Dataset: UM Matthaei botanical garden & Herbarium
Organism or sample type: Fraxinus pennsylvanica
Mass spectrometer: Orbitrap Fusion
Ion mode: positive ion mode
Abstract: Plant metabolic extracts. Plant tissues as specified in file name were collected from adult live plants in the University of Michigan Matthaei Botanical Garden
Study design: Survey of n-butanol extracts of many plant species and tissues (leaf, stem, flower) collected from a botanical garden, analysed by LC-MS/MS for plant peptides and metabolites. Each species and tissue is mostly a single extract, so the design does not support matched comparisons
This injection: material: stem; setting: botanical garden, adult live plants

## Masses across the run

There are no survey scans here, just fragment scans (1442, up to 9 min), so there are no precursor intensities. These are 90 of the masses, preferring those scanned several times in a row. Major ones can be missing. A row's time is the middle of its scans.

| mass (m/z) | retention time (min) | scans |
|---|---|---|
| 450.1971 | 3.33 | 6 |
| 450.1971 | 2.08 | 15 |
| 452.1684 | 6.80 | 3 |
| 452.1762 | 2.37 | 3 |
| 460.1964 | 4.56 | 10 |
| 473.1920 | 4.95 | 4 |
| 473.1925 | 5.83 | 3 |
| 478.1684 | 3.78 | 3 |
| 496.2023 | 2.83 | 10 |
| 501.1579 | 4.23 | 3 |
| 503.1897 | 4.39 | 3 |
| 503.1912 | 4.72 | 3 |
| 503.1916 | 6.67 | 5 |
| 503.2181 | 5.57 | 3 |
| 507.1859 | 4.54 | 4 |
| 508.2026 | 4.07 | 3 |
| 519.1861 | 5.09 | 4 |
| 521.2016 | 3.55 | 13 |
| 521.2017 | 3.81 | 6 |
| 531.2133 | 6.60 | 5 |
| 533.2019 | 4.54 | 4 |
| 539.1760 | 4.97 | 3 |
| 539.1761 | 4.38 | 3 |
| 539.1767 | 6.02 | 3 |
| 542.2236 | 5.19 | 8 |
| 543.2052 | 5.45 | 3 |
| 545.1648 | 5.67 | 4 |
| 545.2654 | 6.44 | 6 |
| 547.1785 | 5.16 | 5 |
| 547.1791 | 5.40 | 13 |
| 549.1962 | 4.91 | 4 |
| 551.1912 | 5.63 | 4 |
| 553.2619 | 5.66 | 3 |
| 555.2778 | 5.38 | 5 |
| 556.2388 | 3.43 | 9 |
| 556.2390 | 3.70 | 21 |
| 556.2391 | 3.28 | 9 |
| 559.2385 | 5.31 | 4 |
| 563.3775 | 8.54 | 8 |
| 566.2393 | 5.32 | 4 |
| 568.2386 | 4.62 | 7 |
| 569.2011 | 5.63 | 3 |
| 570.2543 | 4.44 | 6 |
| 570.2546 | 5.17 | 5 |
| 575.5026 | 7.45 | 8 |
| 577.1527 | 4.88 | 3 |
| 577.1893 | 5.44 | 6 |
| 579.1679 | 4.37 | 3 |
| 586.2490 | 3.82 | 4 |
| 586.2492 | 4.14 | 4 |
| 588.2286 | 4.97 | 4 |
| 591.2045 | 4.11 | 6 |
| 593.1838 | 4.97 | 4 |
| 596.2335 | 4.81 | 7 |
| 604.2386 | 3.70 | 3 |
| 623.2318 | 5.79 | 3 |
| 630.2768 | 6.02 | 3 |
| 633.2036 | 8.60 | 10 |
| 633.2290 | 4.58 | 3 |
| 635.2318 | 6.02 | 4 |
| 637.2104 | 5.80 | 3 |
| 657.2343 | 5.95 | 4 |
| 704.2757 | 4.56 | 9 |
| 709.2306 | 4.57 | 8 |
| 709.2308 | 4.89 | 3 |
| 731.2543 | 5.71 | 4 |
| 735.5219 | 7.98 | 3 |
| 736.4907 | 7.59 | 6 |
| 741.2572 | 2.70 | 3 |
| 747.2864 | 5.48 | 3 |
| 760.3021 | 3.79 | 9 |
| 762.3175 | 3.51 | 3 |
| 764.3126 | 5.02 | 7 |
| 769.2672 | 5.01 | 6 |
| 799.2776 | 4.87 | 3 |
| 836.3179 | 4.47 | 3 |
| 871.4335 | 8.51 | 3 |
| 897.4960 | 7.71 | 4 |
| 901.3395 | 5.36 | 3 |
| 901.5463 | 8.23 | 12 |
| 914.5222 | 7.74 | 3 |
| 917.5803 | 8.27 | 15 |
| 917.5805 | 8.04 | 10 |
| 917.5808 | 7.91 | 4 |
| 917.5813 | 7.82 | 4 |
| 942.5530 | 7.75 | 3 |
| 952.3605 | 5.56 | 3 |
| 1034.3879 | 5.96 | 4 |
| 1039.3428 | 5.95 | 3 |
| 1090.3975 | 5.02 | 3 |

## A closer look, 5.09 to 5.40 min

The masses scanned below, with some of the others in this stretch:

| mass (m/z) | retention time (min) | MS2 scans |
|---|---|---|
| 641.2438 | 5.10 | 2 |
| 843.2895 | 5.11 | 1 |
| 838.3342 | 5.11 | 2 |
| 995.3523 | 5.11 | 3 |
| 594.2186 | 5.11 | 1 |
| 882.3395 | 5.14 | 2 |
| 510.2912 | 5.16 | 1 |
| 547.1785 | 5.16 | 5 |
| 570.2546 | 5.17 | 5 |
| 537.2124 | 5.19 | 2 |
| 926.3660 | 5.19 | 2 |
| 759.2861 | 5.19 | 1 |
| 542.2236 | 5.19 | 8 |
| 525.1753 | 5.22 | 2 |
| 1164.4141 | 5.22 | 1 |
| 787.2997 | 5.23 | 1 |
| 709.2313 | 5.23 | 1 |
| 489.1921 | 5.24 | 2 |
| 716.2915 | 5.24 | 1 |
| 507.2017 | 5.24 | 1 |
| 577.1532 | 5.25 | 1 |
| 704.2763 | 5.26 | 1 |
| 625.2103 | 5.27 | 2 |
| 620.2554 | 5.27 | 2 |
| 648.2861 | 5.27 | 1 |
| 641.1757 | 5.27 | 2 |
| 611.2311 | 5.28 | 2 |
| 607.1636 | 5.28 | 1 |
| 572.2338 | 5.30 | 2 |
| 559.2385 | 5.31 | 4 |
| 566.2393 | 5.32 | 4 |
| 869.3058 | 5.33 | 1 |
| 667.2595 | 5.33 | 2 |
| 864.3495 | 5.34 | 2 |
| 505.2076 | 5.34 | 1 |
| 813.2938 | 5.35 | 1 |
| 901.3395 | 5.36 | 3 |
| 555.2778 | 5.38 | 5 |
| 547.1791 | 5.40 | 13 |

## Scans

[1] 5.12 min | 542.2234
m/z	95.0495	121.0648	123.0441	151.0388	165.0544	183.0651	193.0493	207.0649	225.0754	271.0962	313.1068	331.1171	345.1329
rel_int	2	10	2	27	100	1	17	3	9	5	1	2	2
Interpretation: Tentatively Ligstroside, CC=C1C(OC2OC(CO)C(O)C(O)C2O)OC=C(C(=O)OC)C1CC(=O)OCCc1ccc(O)cc1 or a related isomer (C25H32O12, [M+NH4]+).
Peak assignments:
121.0648: C8H9O+
151.0388: C8H7O3+
165.0544: C9H9O3+
193.0493: C10H9O4+
225.0754: C11H13O5+
271.0962: C16H15O4+
Structure candidates for C25H32O12 [M+NH4]+, most likely first:
Ligstroside, CC=C1C(OC2OC(CO)C(O)C(O)C2O)OC=C(C(=O)OC)C1CC(=O)OCCc1ccc(O)cc1 0.24
CC=C1C(OC2OC(CO)C(O)C(O)C2O)OC=C(C(=O)OC)C1CC(=O)Oc1ccc(CCO)cc1 0.09
none of these 0.67

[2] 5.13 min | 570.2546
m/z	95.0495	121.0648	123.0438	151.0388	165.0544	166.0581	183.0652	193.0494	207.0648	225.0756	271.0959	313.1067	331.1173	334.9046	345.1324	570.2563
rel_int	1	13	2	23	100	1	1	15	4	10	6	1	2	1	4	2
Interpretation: Likely formula C27H36O12 ([M+NH4]+, ion C27H40NO12+).
Peak assignments:
121.0648: C8H9O+
151.0388: C8H7O3+
165.0544: C9H9O3+
193.0494: C10H9O4+
225.0756: C11H13O5+
271.0959: C16H15O4+
570.2563: C27H40NO12+ precursor
Structure candidates for C27H36O12 [M+NH4]+, most likely first:
CC=C1C(OC2CC(CO)C(O)C(O)C2O)OC=C(C(=O)OC)C1CC(=O)OCC(OC)c1ccc(O)cc1 (in silico) 0.09
CC=C1C(OC2CC(CO)C(O)C(O)C2O)OC=C(C(=O)OC)C1CC(=O)OCCc1ccc(OC)c(O)c1 (in silico) 0.04
none of these 0.87

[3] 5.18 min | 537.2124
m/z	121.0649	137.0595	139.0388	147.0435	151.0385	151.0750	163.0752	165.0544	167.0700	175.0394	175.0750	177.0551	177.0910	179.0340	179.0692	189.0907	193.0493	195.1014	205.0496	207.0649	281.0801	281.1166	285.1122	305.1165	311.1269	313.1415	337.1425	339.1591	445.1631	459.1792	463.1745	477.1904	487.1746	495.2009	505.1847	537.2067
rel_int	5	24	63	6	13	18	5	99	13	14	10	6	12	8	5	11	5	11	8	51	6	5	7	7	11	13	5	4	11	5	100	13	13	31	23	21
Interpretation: Tentative composition C30H33O9+.
Peak assignments:
121.0649: C8H9O+
137.0595: C8H9O2+
139.0388: C7H7O3+
147.0435: C9H7O2+
151.0385: C8H7O3+
151.0750: C9H11O2+
163.0752: C10H11O2+
165.0544: C9H9O3+
167.0700: C9H11O3+
175.0394: C10H7O3+
175.0750: C11H11O2+
177.0551: C10H9O3+
177.0910: C11H13O2+
179.0340: C9H7O4+
179.0692: C10H11O3+
189.0907: C12H13O2+
193.0493: C10H9O4+
195.1014: C11H15O3+
205.0496: C11H9O4+
207.0649: C11H11O4+
281.0801: C17H13O4+
281.1166: C18H17O3+
285.1122: C17H17O4+
305.1165: C20H17O3+
311.1269: C19H19O4+
337.1425: C21H21O4+
339.1591: C21H23O4+ (loss of C9H10O5)
445.1631: C27H25O6+ (loss of C3H8O3)
459.1792: C28H27O6+ (loss of C2H6O3)
463.1745: C27H27O7+ (loss of C3H6O2)
477.1904: C28H29O7+ (loss of C2H4O2)
487.1746: C29H27O7+
495.2009: C28H31O8+ (loss of C2H2O)
505.1847: C29H29O8+ (loss of CH4O)
537.2067: C30H33O9+ precursor

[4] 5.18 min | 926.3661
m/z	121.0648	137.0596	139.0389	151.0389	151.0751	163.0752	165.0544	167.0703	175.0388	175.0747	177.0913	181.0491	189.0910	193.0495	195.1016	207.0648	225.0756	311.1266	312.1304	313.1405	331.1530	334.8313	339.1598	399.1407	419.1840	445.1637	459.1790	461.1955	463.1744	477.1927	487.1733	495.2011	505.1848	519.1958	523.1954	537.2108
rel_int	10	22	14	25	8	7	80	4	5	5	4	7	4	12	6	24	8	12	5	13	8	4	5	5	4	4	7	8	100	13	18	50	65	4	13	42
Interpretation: Likely formula C43H56O21 ([M+NH4]+, ion C43H60NO21+).
Peak assignments:
121.0648: C8H9O+
137.0596: C8H9O2+
139.0389: C7H7O3+
151.0389: C8H7O3+
151.0751: C9H11O2+
163.0752: C10H11O2+
165.0544: C9H9O3+
175.0388: C10H7O3+
175.0747: C11H11O2+
177.0913: C11H13O2+
181.0491: C9H9O4+
189.0910: C12H13O2+
193.0495: C10H9O4+
195.1016: C11H15O3+
207.0648: C11H11O4+
225.0756: C11H13O5+
311.1266: C19H19O4+
331.1530: C19H23O5+
339.1598: C21H23O4+
419.1840: C26H27O5+
459.1790: C28H27O6+
461.1955: C28H29O6+
463.1744: C27H27O7+
477.1927: C31H27NO4+•
487.1733: C29H27O7+
495.2011: C28H31O8+
505.1848: C29H29O8+
523.1954: C29H31O9+
537.2108: C30H33O9+
Structure candidates for C43H56O21 [M+NH4]+, most likely first:
CC=C1C(OC2OC(CO)C(O)C(O)C2O)OC=C(C(=O)OC)C1CC(=O)OCC1OC(Oc2ccc(C3Oc4c(OC)cc(CCCO)cc4C3CO)cc2OC)C(O)C(O)C1O 0.13
CC=C1C(OC2OC(CO)C(O)C(O)C2O)OC=C(C(=O)OC)C1CC(=O)OCCCc1cc(OC)c2c(c1)C(CO)C(c1ccc(OC3OC(CO)C(O)C(O)C3O)c(OC)c1)O2 0.05
none of these 0.82

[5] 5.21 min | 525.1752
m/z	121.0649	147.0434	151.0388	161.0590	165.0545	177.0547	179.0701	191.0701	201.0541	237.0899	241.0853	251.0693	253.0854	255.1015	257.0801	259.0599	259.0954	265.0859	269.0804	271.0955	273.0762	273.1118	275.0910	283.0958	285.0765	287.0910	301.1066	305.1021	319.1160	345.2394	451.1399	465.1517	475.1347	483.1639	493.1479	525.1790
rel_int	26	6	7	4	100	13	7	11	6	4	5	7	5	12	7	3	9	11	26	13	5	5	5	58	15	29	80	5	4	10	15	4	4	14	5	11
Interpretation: Tentative composition C28H29O10+.
Peak assignments:
121.0649: C8H9O+
147.0434: C9H7O2+
151.0388: C8H7O3+
165.0545: C9H9O3+
177.0547: C10H9O3+
179.0701: C10H11O3+
191.0701: C11H11O3+
201.0541: C12H9O3+
237.0899: C16H13O2+
241.0853: C15H13O3+
251.0693: C16H11O3+
253.0854: C16H13O3+
255.1015: C16H15O3+
257.0801: C15H13O4+
259.0954: C15H15O4+
265.0859: C17H13O3+
269.0804: C16H13O4+
271.0955: C16H15O4+
273.0762: C15H13O5+
273.1118: C16H17O4+
275.0910: C15H15O5+
283.0958: C17H15O4+
285.0765: C16H13O5+
287.0910: C16H15O5+
301.1066: C17H17O5+
305.1021: C16H17O6+
451.1399: C25H23O8+ (loss of C3H6O2)
483.1639: C26H27O9+ (loss of C2H2O)
493.1479: C27H25O9+ (loss of CH4O)
525.1790: C28H29O10+ precursor

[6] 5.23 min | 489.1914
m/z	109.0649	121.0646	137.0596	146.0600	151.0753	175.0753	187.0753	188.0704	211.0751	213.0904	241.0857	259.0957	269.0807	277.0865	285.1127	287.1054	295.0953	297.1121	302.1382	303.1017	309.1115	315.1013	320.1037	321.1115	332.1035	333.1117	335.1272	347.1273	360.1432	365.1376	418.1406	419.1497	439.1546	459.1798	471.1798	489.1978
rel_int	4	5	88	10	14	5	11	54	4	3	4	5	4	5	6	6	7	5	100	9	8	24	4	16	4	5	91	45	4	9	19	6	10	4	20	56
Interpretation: Mass differences fit H2O to 471.1798. By mass alone: 151.0753 C9H11O2+.

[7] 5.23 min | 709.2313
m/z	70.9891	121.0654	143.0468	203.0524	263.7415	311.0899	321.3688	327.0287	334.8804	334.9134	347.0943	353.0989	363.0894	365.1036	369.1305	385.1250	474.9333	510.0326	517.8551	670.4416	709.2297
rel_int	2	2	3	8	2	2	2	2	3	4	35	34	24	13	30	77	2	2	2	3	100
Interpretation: [M+Na]+ of C31H42O17: Excelside b, CC=C1C(OC2OC(COC3OC(CO)C(O)C(O)C3O)C(O)C(O)C2O)OC=C(C(=O)OC)C1CC(=O)OCCc1ccc(O)cc1, or an isomer much like it.
Peak assignments:
203.0524: C6H12NaO6+
347.0943: C12H20NaO10+
353.0989: C18H18NaO6+
363.0894: C12H20NaO11+
369.1305: C19H22NaO6+
385.1250: C19H22NaO7+
709.2297: C31H42NaO17+ precursor
Structure candidates for C31H42O17 [M+Na]+, most likely first:
Excelside b, CC=C1C(OC2OC(COC3OC(CO)C(O)C(O)C3O)C(O)C(O)C2O)OC=C(C(=O)OC)C1CC(=O)OCCc1ccc(O)cc1 0.16
CC=C1C(OC2OC(CO)C(O)C(OC3OC(CO)C(O)C(O)C3O)C2O)OC=C(C(=O)OC)C1CC(=O)OCCc1ccc(O)cc1 0.13
none of these 0.71

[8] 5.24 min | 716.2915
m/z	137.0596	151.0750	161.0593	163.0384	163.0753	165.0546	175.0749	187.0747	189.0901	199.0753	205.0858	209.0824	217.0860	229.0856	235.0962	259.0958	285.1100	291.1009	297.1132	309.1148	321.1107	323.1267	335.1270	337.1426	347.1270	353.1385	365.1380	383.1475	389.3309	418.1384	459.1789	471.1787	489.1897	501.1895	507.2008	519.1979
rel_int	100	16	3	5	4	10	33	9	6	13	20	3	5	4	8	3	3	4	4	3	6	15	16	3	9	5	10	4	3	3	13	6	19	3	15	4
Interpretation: Likely formula C36H42O14 ([M+NH4]+, ion C36H46NO14+).
Peak assignments:
137.0596: C8H9O2+
151.0750: C9H11O2+
163.0384: C9H7O3+
163.0753: C10H11O2+
165.0546: C9H9O3+
175.0749: C11H11O2+
187.0747: C12H11O2+
189.0901: C12H13O2+
199.0753: C13H11O2+
205.0858: C12H13O3+
217.0860: C13H13O3+
235.0962: C13H15O4+
321.1107: C20H17O4+
323.1267: C20H19O4+
335.1270: C21H19O4+
347.1270: C22H19O4+
353.1385: C21H21O5+
365.1380: C22H21O5+
459.1789: C28H27O6+
489.1897: C29H29O7+
507.2008: C29H31O8+

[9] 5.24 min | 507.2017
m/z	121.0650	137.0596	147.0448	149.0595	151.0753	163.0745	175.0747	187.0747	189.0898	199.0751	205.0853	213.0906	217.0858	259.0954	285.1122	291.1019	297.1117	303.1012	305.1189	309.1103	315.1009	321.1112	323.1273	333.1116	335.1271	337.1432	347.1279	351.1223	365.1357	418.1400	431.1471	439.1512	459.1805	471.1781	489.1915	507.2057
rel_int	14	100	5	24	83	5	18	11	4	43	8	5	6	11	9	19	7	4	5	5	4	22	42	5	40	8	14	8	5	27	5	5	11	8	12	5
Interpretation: Likely formula C29H30O8 ([M+H]+, ion C29H31O8+).
Peak assignments:
121.0650: C8H9O+
137.0596: C8H9O2+
147.0448: C9H7O2+
149.0595: C9H9O2+
151.0753: C9H11O2+
163.0745: C10H11O2+
175.0747: C11H11O2+
187.0747: C12H11O2+
199.0751: C13H11O2+
205.0853: C12H13O3+
213.0906: C14H13O2+
217.0858: C13H13O3+
259.0954: C15H15O4+
285.1122: C17H17O4+
291.1019: C19H15O3+
297.1117: C18H17O4+
303.1012: C20H15O3+
315.1009: C21H15O3+ (loss of C8H16O5)
321.1112: C20H17O4+ (loss of C9H14O4)
323.1273: C20H19O4+ (loss of C9H12O4)
333.1116: C21H17O4+ (loss of C8H14O4)
335.1271: C21H19O4+ (loss of C8H12O4)
337.1432: C21H21O4+ (loss of C8H10O4)
347.1279: C22H19O4+ (loss of C7H12O4)
351.1223: C21H19O5+ (loss of C8H12O3)
418.1400: C25H22O6+•
431.1471: C26H23O6+ (loss of C3H8O2)
459.1805: C28H27O6+ (loss of CH4O2)
471.1781: C29H27O6+ (loss of 2 H2O)
489.1915: C29H29O7+ (loss of H2O)
507.2057: C29H31O8+ precursor

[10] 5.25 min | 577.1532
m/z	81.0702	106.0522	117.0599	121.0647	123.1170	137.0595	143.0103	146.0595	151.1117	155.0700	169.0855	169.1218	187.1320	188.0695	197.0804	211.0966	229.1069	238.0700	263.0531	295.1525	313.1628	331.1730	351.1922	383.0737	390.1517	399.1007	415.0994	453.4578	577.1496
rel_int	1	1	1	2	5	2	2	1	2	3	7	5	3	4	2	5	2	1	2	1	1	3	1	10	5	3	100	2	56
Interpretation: Tentatively COC(=O)C1=COC(OC2OC(CO)C(O)C(O)C2O)C(=CC(=O)OCCc2ccc(O)cc2)C1CC(=O)O or a related isomer (C25H30O14, [M+Na]+).
Peak assignments:
123.1170: C9H15+
169.0855: C9H13O3+
169.1218: C10H17O2+
211.0966: C11H15O4+
383.0737: C18H16NaO8+ (loss of C7H14O6)
415.0994: C19H20NaO9+ (loss of C6H10O5)
577.1496: C25H30NaO14+ precursor

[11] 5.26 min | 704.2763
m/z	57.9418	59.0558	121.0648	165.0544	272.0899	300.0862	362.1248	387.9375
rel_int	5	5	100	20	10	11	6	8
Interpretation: Appears at about the same time as scan 7, and together they fit one molecule, C31H42O17, as [M+Na]+ there and [M+NH4]+ here. [M+NH4]+ of C31H42O17; probably Excelside b, CC=C1C(OC2OC(COC3OC(CO)C(O)C(O)C3O)C(O)C(O)C2O)OC=C(C(=O)OC)C1CC(=O)OCCc1ccc(O)cc1 or a near isomer. Likely class: Prenol lipids.
Peak assignments:
121.0648: C8H9O+
165.0544: C9H9O3+
300.0862: C16H14NO5+
Structure candidates for C31H42O17 [M+NH4]+, most likely first:
Excelside b, CC=C1C(OC2OC(COC3OC(CO)C(O)C(O)C3O)C(O)C(O)C2O)OC=C(C(=O)OC)C1CC(=O)OCCc1ccc(O)cc1 0.44
C=CC1C(OC2OC(COC3OC(CO)C(O)C(O)C3O)C(O)C(O)C2O)OC=C(C(=O)OC)C1CC(=O)OCCc1ccc(O)cc1 0.13
CC=C1C(OC2OC(CO)C(O)C(OC3OC(CO)C(O)C(O)C3O)C2O)OC=C(C(=O)OC)C1CC(=O)OCCc1ccc(O)cc1 0.11
Excelsioside O-glucopyranoside, CC=C1C(OC2OC(CO)C(O)C(O)C2O)OC=C(C(=O)OC)C1CC(=O)Oc1ccc(CCOC2OC(CO)C(O)C(O)C2O)cc1 0.06
none of these 0.26

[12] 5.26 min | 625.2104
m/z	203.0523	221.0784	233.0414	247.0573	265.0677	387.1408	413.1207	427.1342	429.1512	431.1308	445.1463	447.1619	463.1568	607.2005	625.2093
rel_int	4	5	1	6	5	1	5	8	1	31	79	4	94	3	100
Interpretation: Likely formula C27H38O15 ([M+Na]+, ion C27H38NaO15+).
Peak assignments:
203.0523: C6H12NaO6+
221.0784: C10H14NaO4+
247.0573: C11H12NaO5+
265.0677: C11H14NaO6+
413.1207: C20H22NaO8+
431.1308: C20H24NaO9+ (loss of C7H14O6)
445.1463: C21H26NaO9+ (loss of C6H12O6)
447.1619: C21H28NaO9+ (loss of C6H10O6)
463.1568: C21H28NaO10+ (loss of C6H10O5)
625.2093: C27H38NaO15+ precursor
Structure candidates for C27H38O15 [M+Na]+, most likely first:
CC=C1C(OC2OC(CO)C(O)C(O)C2O)OC=C(C(=O)OC)C1CC(=O)OCC(C(=O)O)C1CCC(C)C1C(=O)O 0.32
none of these 0.68

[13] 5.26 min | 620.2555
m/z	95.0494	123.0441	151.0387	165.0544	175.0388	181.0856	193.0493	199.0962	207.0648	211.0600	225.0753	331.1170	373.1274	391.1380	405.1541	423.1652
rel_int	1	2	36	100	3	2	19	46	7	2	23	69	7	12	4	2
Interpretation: Elutes with scan 12, and the two masses fit one molecule, C27H38O15, as [M+Na]+ there and [M+NH4]+ here. So this ion is probably C27H42NO15+.
Peak assignments:
151.0387: C8H7O3+
165.0544: C9H9O3+
193.0493: C10H9O4+
199.0962: C10H15O4+
207.0648: C11H11O4+
225.0753: C11H13O5+
331.1170: C18H19O6+
Structure candidates for C27H38O15 [M+NH4]+, most likely first:
CC=C1C(OC2OC(CO)C(O)C(O)C2O)OC=C(C(=O)OC)C1CC(=O)OCC(C(=O)O)C1CCC(C)C1C(=O)O 0.38
none of these 0.62

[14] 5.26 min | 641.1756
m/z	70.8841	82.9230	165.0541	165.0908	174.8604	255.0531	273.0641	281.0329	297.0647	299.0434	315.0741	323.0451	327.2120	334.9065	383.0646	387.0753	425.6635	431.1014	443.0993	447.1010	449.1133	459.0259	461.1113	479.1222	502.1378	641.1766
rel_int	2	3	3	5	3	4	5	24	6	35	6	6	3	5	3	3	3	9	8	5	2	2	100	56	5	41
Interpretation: Mass differences fit C6H10O5 to 479.1222, C6H12O6 to 461.1113.

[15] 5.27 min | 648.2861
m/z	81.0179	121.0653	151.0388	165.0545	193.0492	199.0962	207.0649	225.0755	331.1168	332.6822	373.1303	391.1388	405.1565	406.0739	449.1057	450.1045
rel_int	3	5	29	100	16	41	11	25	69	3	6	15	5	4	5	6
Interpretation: Tentatively CC=C1C(OC2OC(CO)C(O)C(O)C2O)OC=C(C(=O)OC)C1CC(=O)OCC(C(=O)OC)C1CCC(C)C1C(=O)OC or a related isomer (C29H42O15, [M+NH4]+). Likely class: Prenol lipids.
Peak assignments:
121.0653: C8H9O+
151.0388: C8H7O3+
165.0545: C9H9O3+
193.0492: C10H9O4+
199.0962: C10H15O4+
207.0649: C11H11O4+
225.0755: C11H13O5+
331.1168: C18H19O6+
Structure candidates for C29H42O15 [M+NH4]+, most likely first:
CC=C1C(OC2OC(CO)C(O)C(O)C2O)OC=C(C(=O)OC)C1CC(=O)OCC(C(=O)OC)C1CCC(C)C1C(=O)OC 0.38
C=CC1C(OC2OC(CO)C(O)C(O)C2O)OC=C(C(=O)OC)C1CC(=O)OC1CC2C(COC(O)C2C(=O)OCC)C1C (in silico) 0.03
none of these 0.59

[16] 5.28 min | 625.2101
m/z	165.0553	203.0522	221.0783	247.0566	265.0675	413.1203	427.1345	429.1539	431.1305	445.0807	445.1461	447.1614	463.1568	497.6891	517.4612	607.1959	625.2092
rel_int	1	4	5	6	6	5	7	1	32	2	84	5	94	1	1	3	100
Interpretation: Likely formula C27H38O15 ([M+Na]+, ion C27H38NaO15+). Likely class: Prenol lipids.
Peak assignments:
221.0783: C10H14NaO4+
247.0566: C11H12NaO5+
265.0675: C11H14NaO6+
413.1203: C20H22NaO8+
427.1345: C21H24NaO8+ (loss of C6H14O7)
431.1305: C20H24NaO9+ (loss of C7H14O6)
445.1461: C21H26NaO9+ (loss of C6H12O6)
447.1614: C21H28NaO9+ (loss of C6H10O6)
463.1568: C21H28NaO10+ (loss of C6H10O5)
625.2092: C27H38NaO15+ precursor
Structure candidates for C27H38O15 [M+Na]+, most likely first:
CC=C1C(OC2OC(CO)C(O)C(O)C2O)OC=C(C(=O)OC)C1CC(=O)OCC(C(=O)O)C1CCC(C)C1C(=O)O 0.32
none of these 0.68

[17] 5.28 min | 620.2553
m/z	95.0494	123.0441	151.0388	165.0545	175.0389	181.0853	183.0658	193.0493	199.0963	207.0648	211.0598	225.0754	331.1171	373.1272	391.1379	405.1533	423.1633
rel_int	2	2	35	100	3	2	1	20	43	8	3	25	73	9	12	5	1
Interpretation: Comes out with scan 12, and together they fit one molecule, C27H38O15, as [M+Na]+ there and [M+NH4]+ here. So this ion is probably C27H42NO15+.
Peak assignments:
151.0388: C8H7O3+
165.0545: C9H9O3+
193.0493: C10H9O4+
199.0963: C10H15O4+
207.0648: C11H11O4+
225.0754: C11H13O5+
331.1171: C18H19O6+
Structure candidates for C27H38O15 [M+NH4]+, most likely first:
CC=C1C(OC2OC(CO)C(O)C(O)C2O)OC=C(C(=O)OC)C1CC(=O)OCC(C(=O)O)C1CCC(C)C1C(=O)O 0.38
none of these 0.62

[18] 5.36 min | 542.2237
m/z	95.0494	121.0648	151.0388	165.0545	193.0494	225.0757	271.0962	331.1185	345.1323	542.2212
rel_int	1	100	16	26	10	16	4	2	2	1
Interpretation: Likely formula C25H32O12 ([M+NH4]+, ion C25H36NO12+).
Peak assignments:
121.0648: C8H9O+
151.0388: C8H7O3+
165.0545: C9H9O3+
193.0494: C10H9O4+
225.0757: C11H13O5+
542.2212: C25H36NO12+ precursor
Structure candidates for C25H32O12 [M+NH4]+, most likely first:
Ligstroside, CC=C1C(OC2OC(CO)C(O)C(O)C2O)OC=C(C(=O)OC)C1CC(=O)OCCc1ccc(O)cc1 0.48
none of these 0.52

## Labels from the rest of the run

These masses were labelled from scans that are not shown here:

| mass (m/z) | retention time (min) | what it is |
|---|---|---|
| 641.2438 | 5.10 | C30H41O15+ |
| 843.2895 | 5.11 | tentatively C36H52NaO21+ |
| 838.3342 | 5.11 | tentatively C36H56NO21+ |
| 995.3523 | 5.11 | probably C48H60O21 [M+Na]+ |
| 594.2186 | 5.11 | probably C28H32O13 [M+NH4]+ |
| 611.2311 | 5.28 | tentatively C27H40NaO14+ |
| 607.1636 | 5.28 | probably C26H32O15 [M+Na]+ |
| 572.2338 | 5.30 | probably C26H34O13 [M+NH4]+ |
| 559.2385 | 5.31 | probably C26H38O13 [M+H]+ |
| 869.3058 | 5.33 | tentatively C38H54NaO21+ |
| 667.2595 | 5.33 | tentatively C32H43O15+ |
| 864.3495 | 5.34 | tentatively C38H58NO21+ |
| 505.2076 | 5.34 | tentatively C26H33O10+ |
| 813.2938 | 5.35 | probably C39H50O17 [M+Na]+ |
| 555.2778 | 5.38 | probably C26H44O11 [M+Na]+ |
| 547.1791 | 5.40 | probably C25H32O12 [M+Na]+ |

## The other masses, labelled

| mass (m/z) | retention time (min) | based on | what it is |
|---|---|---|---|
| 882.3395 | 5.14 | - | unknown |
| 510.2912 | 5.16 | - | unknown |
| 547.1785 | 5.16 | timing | probably [M+Na]+ of the molecule that gives 542.2236 (tentatively Ligstroside or an isomer) |
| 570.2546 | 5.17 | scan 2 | probably C27H36O12 [M+NH4]+ |
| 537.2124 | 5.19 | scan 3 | tentatively C30H33O9+ |
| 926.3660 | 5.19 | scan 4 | probably C43H56O21 [M+NH4]+ |
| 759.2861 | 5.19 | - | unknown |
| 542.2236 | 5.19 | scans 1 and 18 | tentatively Ligstroside or an isomer, C25H32O12 [M+NH4]+ |
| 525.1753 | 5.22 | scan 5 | tentatively C28H29O10+ |
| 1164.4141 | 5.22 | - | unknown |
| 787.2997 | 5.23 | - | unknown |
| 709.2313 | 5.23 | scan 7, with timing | probably [M+Na]+ of the molecule that gives 704.2763 (likely Excelside b or an isomer) |
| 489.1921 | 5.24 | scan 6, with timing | probably [M+H-H2O]+ of the molecule that gives 507.2017 (C29H30O8) |
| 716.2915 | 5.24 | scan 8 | probably C36H42O14 [M+NH4]+ |
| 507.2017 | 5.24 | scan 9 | probably C29H30O8 [M+H]+ |
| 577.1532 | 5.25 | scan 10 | tentatively COC(=O)C1=COC(OC2OC(CO)C(O)C(O)C2O)C(=CC(=O)OCCc2ccc(O)cc2)C1CC(=O)O or an isomer, C25H30O14 [M+Na]+ |
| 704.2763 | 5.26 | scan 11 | likely Excelside b or an isomer, C31H42O17 [M+NH4]+ |
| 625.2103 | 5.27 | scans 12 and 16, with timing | probably [M+Na]+ of the molecule that gives 620.2554 (C27H38O15) |
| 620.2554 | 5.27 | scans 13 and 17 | probably C27H38O15 [M+NH4]+ |
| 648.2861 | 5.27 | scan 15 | tentatively CC=C1C(OC2OC(CO)C(O)C(O)C2O)OC=C(C(=O)OC)C1CC(=O)OCC(C(=O)OC)C1CCC(C)C1C(=O)OC or an isomer, C29H42O15 [M+NH4]+ |
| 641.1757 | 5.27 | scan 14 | unknown |
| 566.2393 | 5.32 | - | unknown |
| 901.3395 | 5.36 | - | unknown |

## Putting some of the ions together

- At 5.19 min, 2 masses probably come from one molecule, tentatively Ligstroside or an isomer (C25H32O12): 542.2236 [M+NH4]+ and 547.1785 [M+Na]+.
- At 5.24 min, 2 masses probably come from one molecule, C29H30O8: 507.2017 [M+H]+ and 489.1921 [M+H-H2O]+.
- At 5.26 min, 2 masses probably come from one molecule, likely Excelside b or an isomer (C31H42O17): 704.2763 [M+NH4]+ and 709.2313 [M+Na]+.
- At 5.27 min, 2 masses probably come from one molecule, C27H38O15: 620.2554 [M+NH4]+ and 625.2103 [M+Na]+.